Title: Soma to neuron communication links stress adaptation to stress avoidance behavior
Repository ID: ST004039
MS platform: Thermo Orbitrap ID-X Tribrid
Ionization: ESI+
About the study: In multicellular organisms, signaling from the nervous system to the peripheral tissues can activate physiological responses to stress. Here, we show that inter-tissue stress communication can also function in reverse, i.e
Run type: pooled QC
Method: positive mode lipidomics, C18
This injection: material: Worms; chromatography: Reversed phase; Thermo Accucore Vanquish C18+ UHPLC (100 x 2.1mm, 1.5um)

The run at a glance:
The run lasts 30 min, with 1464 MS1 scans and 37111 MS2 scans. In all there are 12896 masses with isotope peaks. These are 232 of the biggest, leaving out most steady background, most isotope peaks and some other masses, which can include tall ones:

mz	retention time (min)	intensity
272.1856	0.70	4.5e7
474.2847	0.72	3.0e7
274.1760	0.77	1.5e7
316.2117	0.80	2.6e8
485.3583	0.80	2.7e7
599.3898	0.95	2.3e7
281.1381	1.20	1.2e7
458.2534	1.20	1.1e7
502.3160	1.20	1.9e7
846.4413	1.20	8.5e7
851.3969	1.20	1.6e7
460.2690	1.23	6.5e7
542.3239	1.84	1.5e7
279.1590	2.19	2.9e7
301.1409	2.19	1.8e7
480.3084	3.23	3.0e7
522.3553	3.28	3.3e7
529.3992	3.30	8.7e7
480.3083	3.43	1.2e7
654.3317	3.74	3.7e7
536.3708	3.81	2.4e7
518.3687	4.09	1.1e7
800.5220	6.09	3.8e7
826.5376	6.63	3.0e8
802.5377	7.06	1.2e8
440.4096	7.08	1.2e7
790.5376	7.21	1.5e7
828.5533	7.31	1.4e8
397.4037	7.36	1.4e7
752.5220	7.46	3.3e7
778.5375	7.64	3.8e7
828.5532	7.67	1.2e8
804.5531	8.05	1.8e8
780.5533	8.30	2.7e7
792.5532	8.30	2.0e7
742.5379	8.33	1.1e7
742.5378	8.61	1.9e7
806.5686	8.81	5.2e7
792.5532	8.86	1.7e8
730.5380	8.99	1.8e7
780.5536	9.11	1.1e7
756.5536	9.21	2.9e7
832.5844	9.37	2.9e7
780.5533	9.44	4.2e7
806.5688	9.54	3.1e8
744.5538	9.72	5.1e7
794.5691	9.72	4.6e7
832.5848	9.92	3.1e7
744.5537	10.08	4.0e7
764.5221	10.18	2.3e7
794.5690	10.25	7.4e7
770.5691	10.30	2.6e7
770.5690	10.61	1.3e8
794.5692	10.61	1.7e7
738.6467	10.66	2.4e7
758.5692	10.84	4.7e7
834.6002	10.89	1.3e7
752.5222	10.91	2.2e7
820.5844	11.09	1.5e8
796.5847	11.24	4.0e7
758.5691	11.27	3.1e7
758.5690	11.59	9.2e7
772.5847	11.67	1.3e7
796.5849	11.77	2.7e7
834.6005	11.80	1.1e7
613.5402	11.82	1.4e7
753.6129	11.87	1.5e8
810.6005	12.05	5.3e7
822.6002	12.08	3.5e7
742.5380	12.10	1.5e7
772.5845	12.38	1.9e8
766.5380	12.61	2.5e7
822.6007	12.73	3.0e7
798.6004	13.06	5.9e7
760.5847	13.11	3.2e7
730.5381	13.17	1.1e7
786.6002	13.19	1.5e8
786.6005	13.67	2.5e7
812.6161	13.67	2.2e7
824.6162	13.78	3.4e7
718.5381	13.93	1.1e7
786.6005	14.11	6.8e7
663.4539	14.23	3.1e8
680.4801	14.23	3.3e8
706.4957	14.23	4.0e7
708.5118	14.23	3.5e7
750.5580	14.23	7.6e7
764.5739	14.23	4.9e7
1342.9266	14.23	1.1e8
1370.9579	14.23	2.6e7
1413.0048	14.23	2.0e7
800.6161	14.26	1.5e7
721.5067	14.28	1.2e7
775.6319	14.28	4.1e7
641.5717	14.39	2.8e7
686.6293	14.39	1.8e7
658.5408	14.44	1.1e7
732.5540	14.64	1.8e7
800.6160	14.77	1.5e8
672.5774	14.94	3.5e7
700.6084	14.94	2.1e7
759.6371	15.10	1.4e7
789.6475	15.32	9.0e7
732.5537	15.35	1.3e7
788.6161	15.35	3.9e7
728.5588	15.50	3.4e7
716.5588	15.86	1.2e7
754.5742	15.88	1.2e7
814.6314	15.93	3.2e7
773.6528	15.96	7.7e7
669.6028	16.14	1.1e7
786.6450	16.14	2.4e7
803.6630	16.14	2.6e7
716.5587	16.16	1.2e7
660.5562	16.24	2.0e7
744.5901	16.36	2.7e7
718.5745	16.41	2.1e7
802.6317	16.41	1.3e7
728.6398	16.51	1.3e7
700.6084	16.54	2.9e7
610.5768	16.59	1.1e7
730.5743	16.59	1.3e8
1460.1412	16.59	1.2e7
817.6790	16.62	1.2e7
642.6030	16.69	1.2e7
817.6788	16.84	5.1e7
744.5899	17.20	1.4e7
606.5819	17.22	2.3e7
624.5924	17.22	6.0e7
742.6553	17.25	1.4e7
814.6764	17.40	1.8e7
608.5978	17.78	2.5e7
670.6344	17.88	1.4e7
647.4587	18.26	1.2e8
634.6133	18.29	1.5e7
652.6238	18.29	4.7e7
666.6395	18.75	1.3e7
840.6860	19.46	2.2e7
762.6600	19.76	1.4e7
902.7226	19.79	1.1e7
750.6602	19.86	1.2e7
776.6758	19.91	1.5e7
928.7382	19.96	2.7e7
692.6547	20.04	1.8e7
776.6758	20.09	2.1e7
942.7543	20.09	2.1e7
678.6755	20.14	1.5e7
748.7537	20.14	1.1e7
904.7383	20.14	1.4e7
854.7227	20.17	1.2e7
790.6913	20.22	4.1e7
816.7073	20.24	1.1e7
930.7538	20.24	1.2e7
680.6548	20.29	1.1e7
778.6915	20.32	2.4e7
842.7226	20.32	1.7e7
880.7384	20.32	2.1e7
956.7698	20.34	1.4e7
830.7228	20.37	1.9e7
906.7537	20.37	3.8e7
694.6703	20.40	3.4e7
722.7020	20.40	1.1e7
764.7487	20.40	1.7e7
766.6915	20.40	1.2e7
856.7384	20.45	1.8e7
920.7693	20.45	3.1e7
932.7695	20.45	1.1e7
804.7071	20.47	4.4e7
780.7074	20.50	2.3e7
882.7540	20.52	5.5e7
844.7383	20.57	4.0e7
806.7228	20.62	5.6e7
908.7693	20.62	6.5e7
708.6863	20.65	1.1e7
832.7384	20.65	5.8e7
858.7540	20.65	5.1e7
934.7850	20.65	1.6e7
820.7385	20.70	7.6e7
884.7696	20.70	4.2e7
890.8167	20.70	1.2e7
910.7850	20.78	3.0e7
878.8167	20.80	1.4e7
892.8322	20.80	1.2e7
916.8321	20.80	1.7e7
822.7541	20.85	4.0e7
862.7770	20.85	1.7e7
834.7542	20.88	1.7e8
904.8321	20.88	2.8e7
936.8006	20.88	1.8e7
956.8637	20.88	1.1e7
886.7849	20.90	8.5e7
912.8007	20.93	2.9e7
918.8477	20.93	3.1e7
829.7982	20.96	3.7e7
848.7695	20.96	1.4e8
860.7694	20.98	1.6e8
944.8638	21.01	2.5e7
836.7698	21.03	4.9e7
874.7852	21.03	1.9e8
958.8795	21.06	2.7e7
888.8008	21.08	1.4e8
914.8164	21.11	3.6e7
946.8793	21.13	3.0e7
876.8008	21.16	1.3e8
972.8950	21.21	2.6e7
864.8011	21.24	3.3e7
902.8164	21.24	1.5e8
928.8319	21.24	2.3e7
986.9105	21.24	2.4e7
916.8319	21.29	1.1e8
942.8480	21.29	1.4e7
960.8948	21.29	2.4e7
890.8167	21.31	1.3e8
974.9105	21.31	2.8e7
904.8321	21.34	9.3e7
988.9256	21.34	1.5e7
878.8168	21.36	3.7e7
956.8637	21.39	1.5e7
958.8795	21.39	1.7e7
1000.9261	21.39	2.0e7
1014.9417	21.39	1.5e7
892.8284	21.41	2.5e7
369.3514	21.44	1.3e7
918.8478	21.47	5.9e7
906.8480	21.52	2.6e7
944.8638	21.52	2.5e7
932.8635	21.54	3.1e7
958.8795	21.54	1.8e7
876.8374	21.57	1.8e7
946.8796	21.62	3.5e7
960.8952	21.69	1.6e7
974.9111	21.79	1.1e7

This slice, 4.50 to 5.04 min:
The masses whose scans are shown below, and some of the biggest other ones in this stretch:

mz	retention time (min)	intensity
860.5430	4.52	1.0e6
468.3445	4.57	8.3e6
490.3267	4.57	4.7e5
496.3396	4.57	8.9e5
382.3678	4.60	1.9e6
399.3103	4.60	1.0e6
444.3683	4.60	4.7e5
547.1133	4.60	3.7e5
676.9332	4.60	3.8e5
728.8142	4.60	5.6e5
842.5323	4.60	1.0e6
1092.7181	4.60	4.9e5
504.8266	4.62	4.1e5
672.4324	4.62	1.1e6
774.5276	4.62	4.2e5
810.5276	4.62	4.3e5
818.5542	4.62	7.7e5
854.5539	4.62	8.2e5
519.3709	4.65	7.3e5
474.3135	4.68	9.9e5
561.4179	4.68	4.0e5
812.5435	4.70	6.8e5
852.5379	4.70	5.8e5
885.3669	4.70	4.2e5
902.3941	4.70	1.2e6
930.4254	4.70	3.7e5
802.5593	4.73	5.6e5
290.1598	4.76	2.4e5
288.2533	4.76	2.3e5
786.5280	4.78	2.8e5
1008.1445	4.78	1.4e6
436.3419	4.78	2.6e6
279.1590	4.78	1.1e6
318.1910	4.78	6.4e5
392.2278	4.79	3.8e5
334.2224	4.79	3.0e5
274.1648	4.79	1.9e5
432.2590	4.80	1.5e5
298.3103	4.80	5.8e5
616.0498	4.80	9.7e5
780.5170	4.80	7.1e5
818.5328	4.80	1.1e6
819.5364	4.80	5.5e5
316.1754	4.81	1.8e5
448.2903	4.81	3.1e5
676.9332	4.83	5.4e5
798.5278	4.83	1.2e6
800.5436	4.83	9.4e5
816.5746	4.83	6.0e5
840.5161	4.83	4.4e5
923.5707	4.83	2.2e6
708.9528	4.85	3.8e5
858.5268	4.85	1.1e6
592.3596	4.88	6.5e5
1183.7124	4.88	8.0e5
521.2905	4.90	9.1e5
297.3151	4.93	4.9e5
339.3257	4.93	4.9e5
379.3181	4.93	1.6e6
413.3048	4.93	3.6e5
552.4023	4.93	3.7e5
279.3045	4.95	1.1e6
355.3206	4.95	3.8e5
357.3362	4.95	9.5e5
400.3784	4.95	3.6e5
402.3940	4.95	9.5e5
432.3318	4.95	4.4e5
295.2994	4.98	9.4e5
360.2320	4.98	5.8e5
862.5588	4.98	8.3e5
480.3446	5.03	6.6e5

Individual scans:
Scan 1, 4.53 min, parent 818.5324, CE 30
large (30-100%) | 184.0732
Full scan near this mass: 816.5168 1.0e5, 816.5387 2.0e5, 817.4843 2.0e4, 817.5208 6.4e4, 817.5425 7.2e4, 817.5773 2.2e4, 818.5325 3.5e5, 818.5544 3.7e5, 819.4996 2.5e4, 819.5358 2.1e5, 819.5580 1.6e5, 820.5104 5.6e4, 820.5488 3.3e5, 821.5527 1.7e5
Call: [M+H]+ of PC 38:8;O, C46H76NO9P. Confidence 0.94.
Fragment ions: 184.0732: C5H15NO4P+

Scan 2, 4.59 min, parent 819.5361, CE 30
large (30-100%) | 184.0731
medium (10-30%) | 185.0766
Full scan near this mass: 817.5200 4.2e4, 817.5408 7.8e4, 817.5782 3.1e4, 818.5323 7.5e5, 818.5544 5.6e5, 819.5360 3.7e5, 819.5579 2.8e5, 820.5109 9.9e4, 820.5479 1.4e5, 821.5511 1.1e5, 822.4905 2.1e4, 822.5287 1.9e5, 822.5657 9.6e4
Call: Probably PC 38:8;O, C46H76NO9P, as [M+H]+. The selected precursor is its M+1 isotope peak. Confidence 0.88.

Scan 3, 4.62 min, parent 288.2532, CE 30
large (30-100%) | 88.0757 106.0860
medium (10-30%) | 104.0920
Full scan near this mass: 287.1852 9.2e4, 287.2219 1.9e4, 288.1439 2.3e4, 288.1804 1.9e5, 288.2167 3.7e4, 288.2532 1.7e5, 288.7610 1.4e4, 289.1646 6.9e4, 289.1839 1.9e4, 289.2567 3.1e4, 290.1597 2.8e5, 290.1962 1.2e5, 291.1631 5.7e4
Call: Tentatively Lauryl diethanolamide, CCCCCCCCCCCC(=O)N(CCO)CCO or a related isomer (C16H33NO3, [M+H]+). Confidence 0.64. Class: Fatty Acyls. The spectrum may be mixed.
Fragment ions: 88.0757: C4H10NO+; 106.0860: C4H12NO2+
Candidates for C16H33NO3 [M+H]+, with the chance of each: Lauryl diethanolamide, CCCCCCCCCCCC(=O)N(CCO)CCO: 0.32; something else: 0.68

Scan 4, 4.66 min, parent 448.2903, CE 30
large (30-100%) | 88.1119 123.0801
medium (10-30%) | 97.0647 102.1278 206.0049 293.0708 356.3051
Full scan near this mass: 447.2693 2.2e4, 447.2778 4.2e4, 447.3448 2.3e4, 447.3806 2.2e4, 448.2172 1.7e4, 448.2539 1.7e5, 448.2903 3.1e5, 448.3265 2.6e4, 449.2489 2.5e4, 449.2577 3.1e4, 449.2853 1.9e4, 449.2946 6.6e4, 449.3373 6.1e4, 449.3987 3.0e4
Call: Formula candidates: C22H42NO8+ 0.86. Under C22H42NO8+: assigned ions: 123.0801 C8H11O+, 97.0647 C6H9O+. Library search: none.

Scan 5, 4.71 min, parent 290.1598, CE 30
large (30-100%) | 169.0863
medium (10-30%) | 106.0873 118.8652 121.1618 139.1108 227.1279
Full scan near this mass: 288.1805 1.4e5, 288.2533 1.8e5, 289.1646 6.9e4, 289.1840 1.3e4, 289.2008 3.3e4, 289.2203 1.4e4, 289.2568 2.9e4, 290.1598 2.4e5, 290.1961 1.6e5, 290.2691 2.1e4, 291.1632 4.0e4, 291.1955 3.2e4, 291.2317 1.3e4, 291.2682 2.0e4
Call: Composition C13H24NO6+; not identified further. Confidence 0.92.
Fragment ions: 139.1108: C9H15O+; 169.0863: C9H13O3+; 227.1279: C12H19O4+ (loss of CH5NO2)

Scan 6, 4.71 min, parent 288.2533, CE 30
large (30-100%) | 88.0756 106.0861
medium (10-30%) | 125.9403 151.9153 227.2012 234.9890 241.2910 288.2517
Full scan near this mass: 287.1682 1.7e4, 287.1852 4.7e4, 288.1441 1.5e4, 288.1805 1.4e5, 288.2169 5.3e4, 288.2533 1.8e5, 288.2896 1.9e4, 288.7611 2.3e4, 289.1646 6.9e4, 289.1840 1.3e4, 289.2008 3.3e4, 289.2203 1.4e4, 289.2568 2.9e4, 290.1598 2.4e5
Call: [M+H]+ of C16H33NO3: Lauryl diethanolamide, CCCCCCCCCCCC(=O)N(CCO)CCO, or an isomer much like it. Confidence 0.96. Class: Fatty Acyls.
Fragment ions: 88.0756: C4H10NO+; 106.0861: C4H12NO2+; 288.2517: precursor
Candidates for C16H33NO3 [M+H]+, with the chance of each: Lauryl diethanolamide, CCCCCCCCCCCC(=O)N(CCO)CCO: 0.15; something else: 0.85

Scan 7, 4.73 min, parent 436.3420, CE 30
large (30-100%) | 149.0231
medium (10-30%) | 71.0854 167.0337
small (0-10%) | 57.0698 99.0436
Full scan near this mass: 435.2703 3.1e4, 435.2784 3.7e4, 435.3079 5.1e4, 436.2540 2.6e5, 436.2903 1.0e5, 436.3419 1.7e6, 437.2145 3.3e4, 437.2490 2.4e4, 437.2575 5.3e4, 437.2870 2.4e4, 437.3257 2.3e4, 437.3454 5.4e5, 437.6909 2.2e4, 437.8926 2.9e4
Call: Likely formula C26H42O4 ([M+NH4]+, ion C26H46NO4+). Confidence 0.91. Class: Benzene and substituted derivatives.
Fragment ions: 57.0698: C4H9+; 71.0854: C5H11+; 99.0436: C5H7O2+; 149.0231: C8H5O3+; 167.0337: C8H7O4+
Candidates for C26H42O4 [M+NH4]+, with the chance of each: Dinonyl phthalate, CCCCCCCCCOC(=O)c1ccccc1C(=O)OCCCCCCCCC: 0.11; Octyl decyl phthalate, CCCCCCCCCCOC(=O)c1ccccc1C(=O)OCCCCCCCC: 0.05; 1-O-heptyl 2-O-undecyl benzene-1,2-dicarboxylate, CCCCCCCCCCCOC(=O)c1ccccc1C(=O)OCCCCCCC: 0.04; bis(2-ethylheptyl) benzene-1,2-dicarboxylate, CCCCCC(CC)COC(=O)c1ccccc1C(=O)OCC(CC)CCCCC: 0.03; something else: 0.77

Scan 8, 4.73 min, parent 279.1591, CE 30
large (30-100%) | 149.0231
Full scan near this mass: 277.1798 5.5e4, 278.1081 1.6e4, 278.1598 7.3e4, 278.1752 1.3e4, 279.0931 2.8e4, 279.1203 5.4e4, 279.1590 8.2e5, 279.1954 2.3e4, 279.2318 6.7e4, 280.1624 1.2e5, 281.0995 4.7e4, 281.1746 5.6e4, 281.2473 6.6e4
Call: Composition C16H23O4+; not identified further. Confidence 1.00. Class: Benzene and substituted derivatives.
Fragment ions: 149.0231: C8H5O3+
Candidates for C16H22O4 [M+H]+, with the chance of each: Diisobutyl phthalate, CC(C)COC(=O)c1ccccc1C(=O)OCC(C)C: 0.14; Dibutyl phthalate, CCCCOC(=O)c1ccccc1C(=O)OCCCC: 0.06; Octyl hydrogen phthalate, CCCCCCCCOC(=O)c1ccccc1C(=O)O: 0.05; something else: 0.75

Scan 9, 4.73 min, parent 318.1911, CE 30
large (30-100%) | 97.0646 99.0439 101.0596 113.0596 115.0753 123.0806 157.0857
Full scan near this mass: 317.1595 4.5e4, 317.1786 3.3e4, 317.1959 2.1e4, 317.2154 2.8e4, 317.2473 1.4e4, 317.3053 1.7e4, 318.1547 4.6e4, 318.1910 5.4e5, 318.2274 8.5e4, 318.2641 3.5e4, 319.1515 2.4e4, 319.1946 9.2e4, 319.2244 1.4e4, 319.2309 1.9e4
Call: Best ion formula, uncertain: C15H28NO6+. Confidence 0.87.
Fragment ions: 97.0646: C6H9O+; 99.0439: C5H7O2+; 101.0596: C5H9O2+; 113.0596: C6H9O2+; 115.0753: C6H11O2+; 123.0806: C8H11O+; 157.0857: C8H13O3+

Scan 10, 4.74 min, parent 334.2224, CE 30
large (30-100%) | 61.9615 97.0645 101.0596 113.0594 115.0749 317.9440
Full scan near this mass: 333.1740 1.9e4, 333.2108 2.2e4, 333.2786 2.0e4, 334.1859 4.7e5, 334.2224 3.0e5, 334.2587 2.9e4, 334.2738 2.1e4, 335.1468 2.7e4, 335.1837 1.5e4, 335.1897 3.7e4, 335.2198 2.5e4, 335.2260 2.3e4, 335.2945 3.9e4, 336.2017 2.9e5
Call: Best ion formula, uncertain: C16H32NO6+. Confidence 0.89. The spectrum may be mixed.
Fragment ions: 97.0645: C6H9O+; 101.0596: C5H9O2+; 113.0594: C6H9O2+; 115.0749: C6H11O2+

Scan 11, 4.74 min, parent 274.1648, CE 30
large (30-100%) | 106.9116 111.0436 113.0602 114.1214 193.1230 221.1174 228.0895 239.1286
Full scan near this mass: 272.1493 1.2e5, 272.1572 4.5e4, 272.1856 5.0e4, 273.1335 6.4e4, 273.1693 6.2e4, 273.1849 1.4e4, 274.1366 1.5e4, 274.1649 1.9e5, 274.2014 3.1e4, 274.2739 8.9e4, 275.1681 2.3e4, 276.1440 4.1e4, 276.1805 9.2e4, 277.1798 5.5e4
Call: Likely formula C13H20O5 ([M+NH4]+, ion C13H24NO5+).

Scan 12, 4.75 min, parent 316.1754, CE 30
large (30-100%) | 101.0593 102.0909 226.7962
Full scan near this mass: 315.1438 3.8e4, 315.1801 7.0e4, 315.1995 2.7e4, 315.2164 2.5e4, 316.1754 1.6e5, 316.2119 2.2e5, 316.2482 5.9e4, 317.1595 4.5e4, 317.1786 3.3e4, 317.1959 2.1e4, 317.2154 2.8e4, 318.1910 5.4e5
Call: Best ion formula, uncertain: C15H26NO6+. This scan alone may not settle the call. Confidence 0.87. The spectrum may be mixed.
Fragment ions: 101.0593: C5H9O2+; 102.0909: C5H12NO+

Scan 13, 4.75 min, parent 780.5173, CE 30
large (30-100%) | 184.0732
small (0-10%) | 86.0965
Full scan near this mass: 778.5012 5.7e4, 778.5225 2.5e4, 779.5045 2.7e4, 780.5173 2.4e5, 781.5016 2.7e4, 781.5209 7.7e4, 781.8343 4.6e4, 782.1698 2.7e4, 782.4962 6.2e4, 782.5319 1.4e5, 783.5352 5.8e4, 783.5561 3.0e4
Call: Best ion formula, uncertain: C43H75NO9P+.
Fragment ions: 86.0965: C5H12N+; 184.0732: C5H15NO4P+

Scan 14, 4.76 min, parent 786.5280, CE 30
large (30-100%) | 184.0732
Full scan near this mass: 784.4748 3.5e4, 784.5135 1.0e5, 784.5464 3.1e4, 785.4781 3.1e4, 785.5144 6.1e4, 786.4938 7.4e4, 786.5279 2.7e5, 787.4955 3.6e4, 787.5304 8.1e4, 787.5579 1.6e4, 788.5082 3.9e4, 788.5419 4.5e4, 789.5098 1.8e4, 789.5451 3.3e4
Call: Best ion formula, uncertain: C42H77NO10P+. Confidence 0.79. Class: Glycerophospholipids.
Fragment ions: 184.0732: C5H15NO4P+

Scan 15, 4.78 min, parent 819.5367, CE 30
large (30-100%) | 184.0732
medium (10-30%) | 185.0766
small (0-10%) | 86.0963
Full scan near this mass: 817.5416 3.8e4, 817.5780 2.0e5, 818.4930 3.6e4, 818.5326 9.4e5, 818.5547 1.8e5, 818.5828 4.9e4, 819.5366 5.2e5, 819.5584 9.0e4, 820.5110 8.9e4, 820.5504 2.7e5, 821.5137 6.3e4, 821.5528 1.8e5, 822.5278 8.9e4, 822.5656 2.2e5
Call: Probably PC 38:8;O, C46H76NO9P, as [M+H]+. The selected precursor is its M+1 isotope peak. Confidence 0.87.

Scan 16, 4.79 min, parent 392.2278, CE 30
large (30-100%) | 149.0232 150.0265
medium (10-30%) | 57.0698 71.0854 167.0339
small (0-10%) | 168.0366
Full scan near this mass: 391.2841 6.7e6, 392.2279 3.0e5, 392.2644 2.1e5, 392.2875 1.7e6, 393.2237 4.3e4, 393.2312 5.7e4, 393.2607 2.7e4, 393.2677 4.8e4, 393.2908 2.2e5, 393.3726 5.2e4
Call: Best ion formula, uncertain: C18H34NO8+. This spectrum alone may not be enough to confirm it. Confidence 0.67. The spectrum may be mixed.
Fragment ions: 57.0698: C4H9+; 71.0854: C5H11+; 149.0232: C8H5O3+; 167.0339: C8H7O4+

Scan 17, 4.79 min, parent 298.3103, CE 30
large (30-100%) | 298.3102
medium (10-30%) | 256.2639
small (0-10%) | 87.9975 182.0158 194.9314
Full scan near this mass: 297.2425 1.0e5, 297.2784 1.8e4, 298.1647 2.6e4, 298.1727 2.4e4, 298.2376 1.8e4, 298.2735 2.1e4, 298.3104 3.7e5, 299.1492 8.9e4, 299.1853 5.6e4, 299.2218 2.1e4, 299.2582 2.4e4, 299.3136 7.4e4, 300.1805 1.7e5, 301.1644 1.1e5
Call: Composition C19H40NO+; not identified further. Confidence 0.99.
Fragment ions: 256.2639: C16H34NO+ (loss of C3H6); 298.3102: precursor

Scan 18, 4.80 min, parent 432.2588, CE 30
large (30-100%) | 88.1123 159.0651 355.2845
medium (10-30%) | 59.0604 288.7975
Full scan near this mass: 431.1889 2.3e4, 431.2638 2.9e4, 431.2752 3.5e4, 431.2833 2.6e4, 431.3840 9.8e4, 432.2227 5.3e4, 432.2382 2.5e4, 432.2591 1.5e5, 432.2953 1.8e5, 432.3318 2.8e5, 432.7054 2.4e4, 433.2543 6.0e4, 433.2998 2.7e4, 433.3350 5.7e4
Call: By mass alone: 159.0651 C7H11O4+, 88.1123 C5H14N+, 59.0604 C2H7N2+. No formula scored well. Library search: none. The spectrum may be mixed.

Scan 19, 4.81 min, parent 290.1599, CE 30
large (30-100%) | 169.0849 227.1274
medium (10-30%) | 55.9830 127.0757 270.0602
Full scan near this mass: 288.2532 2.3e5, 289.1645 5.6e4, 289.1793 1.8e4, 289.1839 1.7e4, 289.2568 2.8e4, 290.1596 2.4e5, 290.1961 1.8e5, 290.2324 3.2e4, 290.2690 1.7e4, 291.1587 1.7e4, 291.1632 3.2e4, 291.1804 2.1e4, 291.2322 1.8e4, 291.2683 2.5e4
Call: Composition C13H24NO6+; not identified further. Confidence 0.94.
Fragment ions: 127.0757: C7H11O2+; 169.0849: C9H13O3+; 227.1274: C12H19O4+ (loss of CH5NO2)
Candidates for C13H23NO6 [M+H]+, with the chance of each: diethyl 2-[(2S)-4-methyl-1-nitropentan-2-yl]propanedioate, CCOC(=O)C(C(=O)OCC)C(CC(C)C)C[N+](=O)[O-]: 0.18; something else: 0.82

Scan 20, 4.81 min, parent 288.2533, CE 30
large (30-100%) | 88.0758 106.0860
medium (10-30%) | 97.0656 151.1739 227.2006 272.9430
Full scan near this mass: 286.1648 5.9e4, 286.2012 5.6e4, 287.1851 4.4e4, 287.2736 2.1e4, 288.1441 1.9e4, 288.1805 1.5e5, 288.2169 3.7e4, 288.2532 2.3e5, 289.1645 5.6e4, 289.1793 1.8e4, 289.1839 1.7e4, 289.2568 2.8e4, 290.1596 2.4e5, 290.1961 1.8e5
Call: [M+H]+ of C16H33NO3: Lauryl diethanolamide, CCCCCCCCCCCC(=O)N(CCO)CCO, or an isomer much like it. Confidence 0.96. Class: Fatty Acyls.
Fragment ions: 88.0758: C4H10NO+; 106.0860: C4H12NO2+; 227.2006: C14H27O2+ (loss of C2H7NO)
Candidates for C16H33NO3 [M+H]+, with the chance of each: Lauryl diethanolamide, CCCCCCCCCCCC(=O)N(CCO)CCO: 0.15; something else: 0.85

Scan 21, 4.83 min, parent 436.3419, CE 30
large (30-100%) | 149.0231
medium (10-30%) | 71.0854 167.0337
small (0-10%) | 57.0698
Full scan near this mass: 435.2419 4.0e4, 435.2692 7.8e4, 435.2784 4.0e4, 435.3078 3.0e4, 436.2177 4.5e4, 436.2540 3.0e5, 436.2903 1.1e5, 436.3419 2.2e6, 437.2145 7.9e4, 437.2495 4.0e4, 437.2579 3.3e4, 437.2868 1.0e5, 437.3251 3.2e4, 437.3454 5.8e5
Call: Likely formula C26H42O4 ([M+NH4]+, ion C26H46NO4+). Confidence 0.97. Class: Benzene and substituted derivatives.
Fragment ions: 57.0698: C4H9+; 71.0854: C5H11+; 149.0231: C8H5O3+; 167.0337: C8H7O4+

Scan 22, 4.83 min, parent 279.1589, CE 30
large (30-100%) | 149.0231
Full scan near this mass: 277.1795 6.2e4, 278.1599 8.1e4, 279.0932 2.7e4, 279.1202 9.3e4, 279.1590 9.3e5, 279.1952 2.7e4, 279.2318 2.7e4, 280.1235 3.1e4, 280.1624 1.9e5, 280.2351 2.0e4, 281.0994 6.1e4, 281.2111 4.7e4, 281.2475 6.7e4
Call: Likely formula C16H22O4 ([M+H]+, ion C16H23O4+). Confidence 0.80. Class: Benzene and substituted derivatives.
Fragment ions: 149.0231: C8H5O3+
Candidates for C16H22O4 [M+H]+, with the chance of each: Dibutyl phthalate, CCCCOC(=O)c1ccccc1C(=O)OCCCC: 0.26; Diisobutyl phthalate, CC(C)COC(=O)c1ccccc1C(=O)OCC(C)C: 0.05; Octyl hydrogen phthalate, CCCCCCCCOC(=O)c1ccccc1C(=O)O: 0.05; something else: 0.64

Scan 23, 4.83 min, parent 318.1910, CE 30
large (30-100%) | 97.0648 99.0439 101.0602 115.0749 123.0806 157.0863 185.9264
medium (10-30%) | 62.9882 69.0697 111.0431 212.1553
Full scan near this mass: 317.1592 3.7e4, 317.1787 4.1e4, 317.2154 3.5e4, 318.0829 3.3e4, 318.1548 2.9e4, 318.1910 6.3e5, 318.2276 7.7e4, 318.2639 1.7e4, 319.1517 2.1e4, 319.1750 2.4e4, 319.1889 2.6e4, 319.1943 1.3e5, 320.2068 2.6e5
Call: Best ion formula, uncertain: C15H28NO6+. Confidence 0.87.
Fragment ions: 69.0697: C5H9+; 97.0648: C6H9O+; 99.0439: C5H7O2+; 101.0602: C5H9O2+; 111.0431: C6H7O2+; 115.0749: C6H11O2+; 123.0806: C8H11O+; 157.0863: C8H13O3+

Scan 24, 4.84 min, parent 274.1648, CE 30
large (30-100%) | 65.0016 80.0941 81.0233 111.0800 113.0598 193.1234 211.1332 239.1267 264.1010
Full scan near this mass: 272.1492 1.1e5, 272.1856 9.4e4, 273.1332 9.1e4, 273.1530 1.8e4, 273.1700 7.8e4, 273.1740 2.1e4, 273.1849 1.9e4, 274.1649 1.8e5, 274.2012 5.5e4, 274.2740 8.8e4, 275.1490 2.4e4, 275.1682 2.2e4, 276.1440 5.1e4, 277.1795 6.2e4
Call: Likely formula C13H20O5 ([M+NH4]+, ion C13H24NO5+). Confidence 0.93.
Fragment ions: 65.0016: C4HO+; 111.0800: C7H11O+; 113.0598: C6H9O2+; 211.1332: C12H19O3+ (loss of CH5NO2); 239.1267: C13H19O4+ (loss of H2O + NH3)

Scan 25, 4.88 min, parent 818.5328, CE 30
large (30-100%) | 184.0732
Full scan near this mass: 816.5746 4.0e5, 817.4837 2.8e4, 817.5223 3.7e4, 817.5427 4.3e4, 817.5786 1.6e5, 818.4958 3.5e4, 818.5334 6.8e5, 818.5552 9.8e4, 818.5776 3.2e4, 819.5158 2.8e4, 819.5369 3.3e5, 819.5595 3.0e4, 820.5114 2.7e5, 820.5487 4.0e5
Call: [M+H]+ of PC 38:8;O, C46H76NO9P. Confidence 0.94.
Fragment ions: 184.0732: C5H15NO4P+

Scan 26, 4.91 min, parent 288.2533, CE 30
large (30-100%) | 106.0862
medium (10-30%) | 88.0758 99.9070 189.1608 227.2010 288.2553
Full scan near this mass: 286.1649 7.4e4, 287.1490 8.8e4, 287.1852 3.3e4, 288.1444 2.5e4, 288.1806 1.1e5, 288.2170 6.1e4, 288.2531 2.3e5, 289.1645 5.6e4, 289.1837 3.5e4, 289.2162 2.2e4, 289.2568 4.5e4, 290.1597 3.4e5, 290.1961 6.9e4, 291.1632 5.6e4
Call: [M+H]+ of C16H33NO3: Lauryl diethanolamide, CCCCCCCCCCCC(=O)N(CCO)CCO, or an isomer much like it. Confidence 0.98. Class: Fatty Acyls.
Fragment ions: 88.0758: C4H10NO+; 106.0862: C4H12NO2+; 227.2010: C14H27O2+ (loss of C2H7NO); 288.2553: precursor
Candidates for C16H33NO3 [M+H]+, with the chance of each: Lauryl diethanolamide, CCCCCCCCCCCC(=O)N(CCO)CCO: 0.16; something else: 0.84

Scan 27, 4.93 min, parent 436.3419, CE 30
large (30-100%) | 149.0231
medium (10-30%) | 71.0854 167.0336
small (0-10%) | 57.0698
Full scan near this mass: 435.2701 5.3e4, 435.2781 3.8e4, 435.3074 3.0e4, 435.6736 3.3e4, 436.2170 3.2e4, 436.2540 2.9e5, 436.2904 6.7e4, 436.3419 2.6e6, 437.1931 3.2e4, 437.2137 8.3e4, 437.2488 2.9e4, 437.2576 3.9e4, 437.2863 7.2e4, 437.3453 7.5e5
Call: Likely formula C26H42O4 ([M+NH4]+, ion C26H46NO4+). Confidence 0.97. Class: Benzene and substituted derivatives.
Fragment ions: 57.0698: C4H9+; 71.0854: C5H11+; 149.0231: C8H5O3+; 167.0336: C8H7O4+

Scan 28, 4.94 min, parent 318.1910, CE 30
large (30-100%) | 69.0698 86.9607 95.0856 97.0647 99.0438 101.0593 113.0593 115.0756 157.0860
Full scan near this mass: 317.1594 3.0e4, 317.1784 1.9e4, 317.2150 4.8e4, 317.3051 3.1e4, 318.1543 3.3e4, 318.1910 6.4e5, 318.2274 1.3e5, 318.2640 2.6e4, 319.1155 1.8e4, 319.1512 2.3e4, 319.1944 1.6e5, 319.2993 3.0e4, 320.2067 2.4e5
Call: Best ion formula, uncertain: C15H28NO6+. Confidence 0.87.
Fragment ions: 69.0698: C5H9+; 95.0856: C7H11+; 97.0647: C6H9O+; 99.0438: C5H7O2+; 101.0593: C5H9O2+; 113.0593: C6H9O2+; 115.0756: C6H11O2+; 157.0860: C8H13O3+

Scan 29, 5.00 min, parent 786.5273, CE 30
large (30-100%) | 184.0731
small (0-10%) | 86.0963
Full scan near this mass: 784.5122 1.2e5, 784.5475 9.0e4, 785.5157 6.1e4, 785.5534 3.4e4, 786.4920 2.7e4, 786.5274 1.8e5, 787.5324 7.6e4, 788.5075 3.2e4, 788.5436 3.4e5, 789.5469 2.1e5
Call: Best ion formula, uncertain: C42H77NO10P+. Confidence 0.79. Class: Glycerophospholipids.
Fragment ions: 86.0963: C5H12N+; 184.0731: C5H15NO4P+

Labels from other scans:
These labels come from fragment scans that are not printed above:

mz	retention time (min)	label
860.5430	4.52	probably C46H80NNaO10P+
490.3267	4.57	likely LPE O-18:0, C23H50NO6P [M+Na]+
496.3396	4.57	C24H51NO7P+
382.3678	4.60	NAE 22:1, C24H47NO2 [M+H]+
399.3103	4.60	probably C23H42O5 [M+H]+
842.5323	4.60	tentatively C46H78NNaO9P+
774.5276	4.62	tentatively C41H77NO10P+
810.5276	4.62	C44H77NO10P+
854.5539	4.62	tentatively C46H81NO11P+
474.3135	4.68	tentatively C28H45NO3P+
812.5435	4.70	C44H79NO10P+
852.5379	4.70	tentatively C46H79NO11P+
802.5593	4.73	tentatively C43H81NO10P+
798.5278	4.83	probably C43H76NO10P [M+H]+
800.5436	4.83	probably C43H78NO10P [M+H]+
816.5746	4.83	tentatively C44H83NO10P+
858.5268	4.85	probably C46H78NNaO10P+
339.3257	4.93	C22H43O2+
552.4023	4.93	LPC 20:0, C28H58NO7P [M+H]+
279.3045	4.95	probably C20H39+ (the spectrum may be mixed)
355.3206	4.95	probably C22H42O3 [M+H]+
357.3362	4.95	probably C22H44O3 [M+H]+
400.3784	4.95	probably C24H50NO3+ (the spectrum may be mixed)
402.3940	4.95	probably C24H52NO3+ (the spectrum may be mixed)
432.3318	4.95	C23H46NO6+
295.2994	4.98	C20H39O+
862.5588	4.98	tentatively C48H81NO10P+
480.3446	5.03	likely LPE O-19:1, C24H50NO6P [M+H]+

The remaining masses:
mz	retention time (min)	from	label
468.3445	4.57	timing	probably [M+H]+ of the molecule that gives 490.3267 (likely LPE O-18:0)
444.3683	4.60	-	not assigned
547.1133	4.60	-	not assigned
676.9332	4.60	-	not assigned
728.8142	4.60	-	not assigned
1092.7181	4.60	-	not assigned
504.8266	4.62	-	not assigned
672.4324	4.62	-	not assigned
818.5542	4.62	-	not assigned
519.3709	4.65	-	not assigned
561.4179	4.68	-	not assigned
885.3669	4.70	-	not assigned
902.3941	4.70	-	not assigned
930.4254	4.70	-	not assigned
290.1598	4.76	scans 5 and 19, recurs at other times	C13H24NO6+ (perhaps background, or a peak's tail)
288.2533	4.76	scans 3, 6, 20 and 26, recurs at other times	Lauryl diethanolamide or an isomer, C16H33NO3 [M+H]+, usually a lab contaminant (perhaps background, or a peak's tail)
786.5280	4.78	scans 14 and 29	tentatively C42H77NO10P+
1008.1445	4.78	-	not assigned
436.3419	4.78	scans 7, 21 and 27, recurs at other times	probably C26H42O4 [M+NH4]+ (perhaps background, or a peak's tail)
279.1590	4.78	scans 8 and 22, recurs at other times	probably C16H22O4 [M+H]+ (perhaps background, or a peak's tail)
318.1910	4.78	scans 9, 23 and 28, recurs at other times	tentatively C15H28NO6+ (perhaps background, or a peak's tail)
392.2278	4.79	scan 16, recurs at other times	tentatively C18H34NO8+ (the spectrum may be mixed) (perhaps background, or a peak's tail)
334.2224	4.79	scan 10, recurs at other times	tentatively C16H32NO6+ (the spectrum may be mixed) (perhaps background, or a peak's tail)
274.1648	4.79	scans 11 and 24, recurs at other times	probably C13H20O5 [M+NH4]+ (perhaps background, or a peak's tail)
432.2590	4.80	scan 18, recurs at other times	not assigned (perhaps background, or a peak's tail)
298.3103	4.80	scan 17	C19H40NO+
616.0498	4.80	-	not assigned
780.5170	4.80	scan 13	tentatively C43H75NO9P+
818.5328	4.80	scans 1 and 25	PC 38:8;O, C46H76NO9P [M+H]+
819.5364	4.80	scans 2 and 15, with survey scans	probably an isotope peak of 818.5328
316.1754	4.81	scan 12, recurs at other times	tentatively C15H26NO6+ (the spectrum may be mixed) (perhaps background, or a peak's tail)
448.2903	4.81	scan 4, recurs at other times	not assigned (perhaps background, or a peak's tail)
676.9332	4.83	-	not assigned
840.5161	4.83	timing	probably [M+Na]+ of the molecule that gives 818.5328 (PC 38:8;O)
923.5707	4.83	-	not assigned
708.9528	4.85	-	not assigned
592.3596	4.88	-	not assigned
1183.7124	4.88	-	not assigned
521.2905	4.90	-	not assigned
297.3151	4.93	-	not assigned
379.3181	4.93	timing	probably [M+Na]+ of the molecule that gives 357.3362 (C22H44O3)
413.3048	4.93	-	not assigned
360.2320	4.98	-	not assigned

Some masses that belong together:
- At 4.57 min, 2 masses probably come from one molecule, likely LPE O-18:0 (C23H50NO6P): 490.3267 [M+Na]+ and 468.3445 [M+H]+.
- At 4.80 min, 2 masses probably come from one molecule, PC 38:8;O (C46H76NO9P): 818.5328 [M+H]+ and 840.5161 [M+Na]+.
- At 4.95 min, 2 masses probably come from one molecule, C22H44O3: 357.3362 [M+H]+ and 379.3181 [M+Na]+.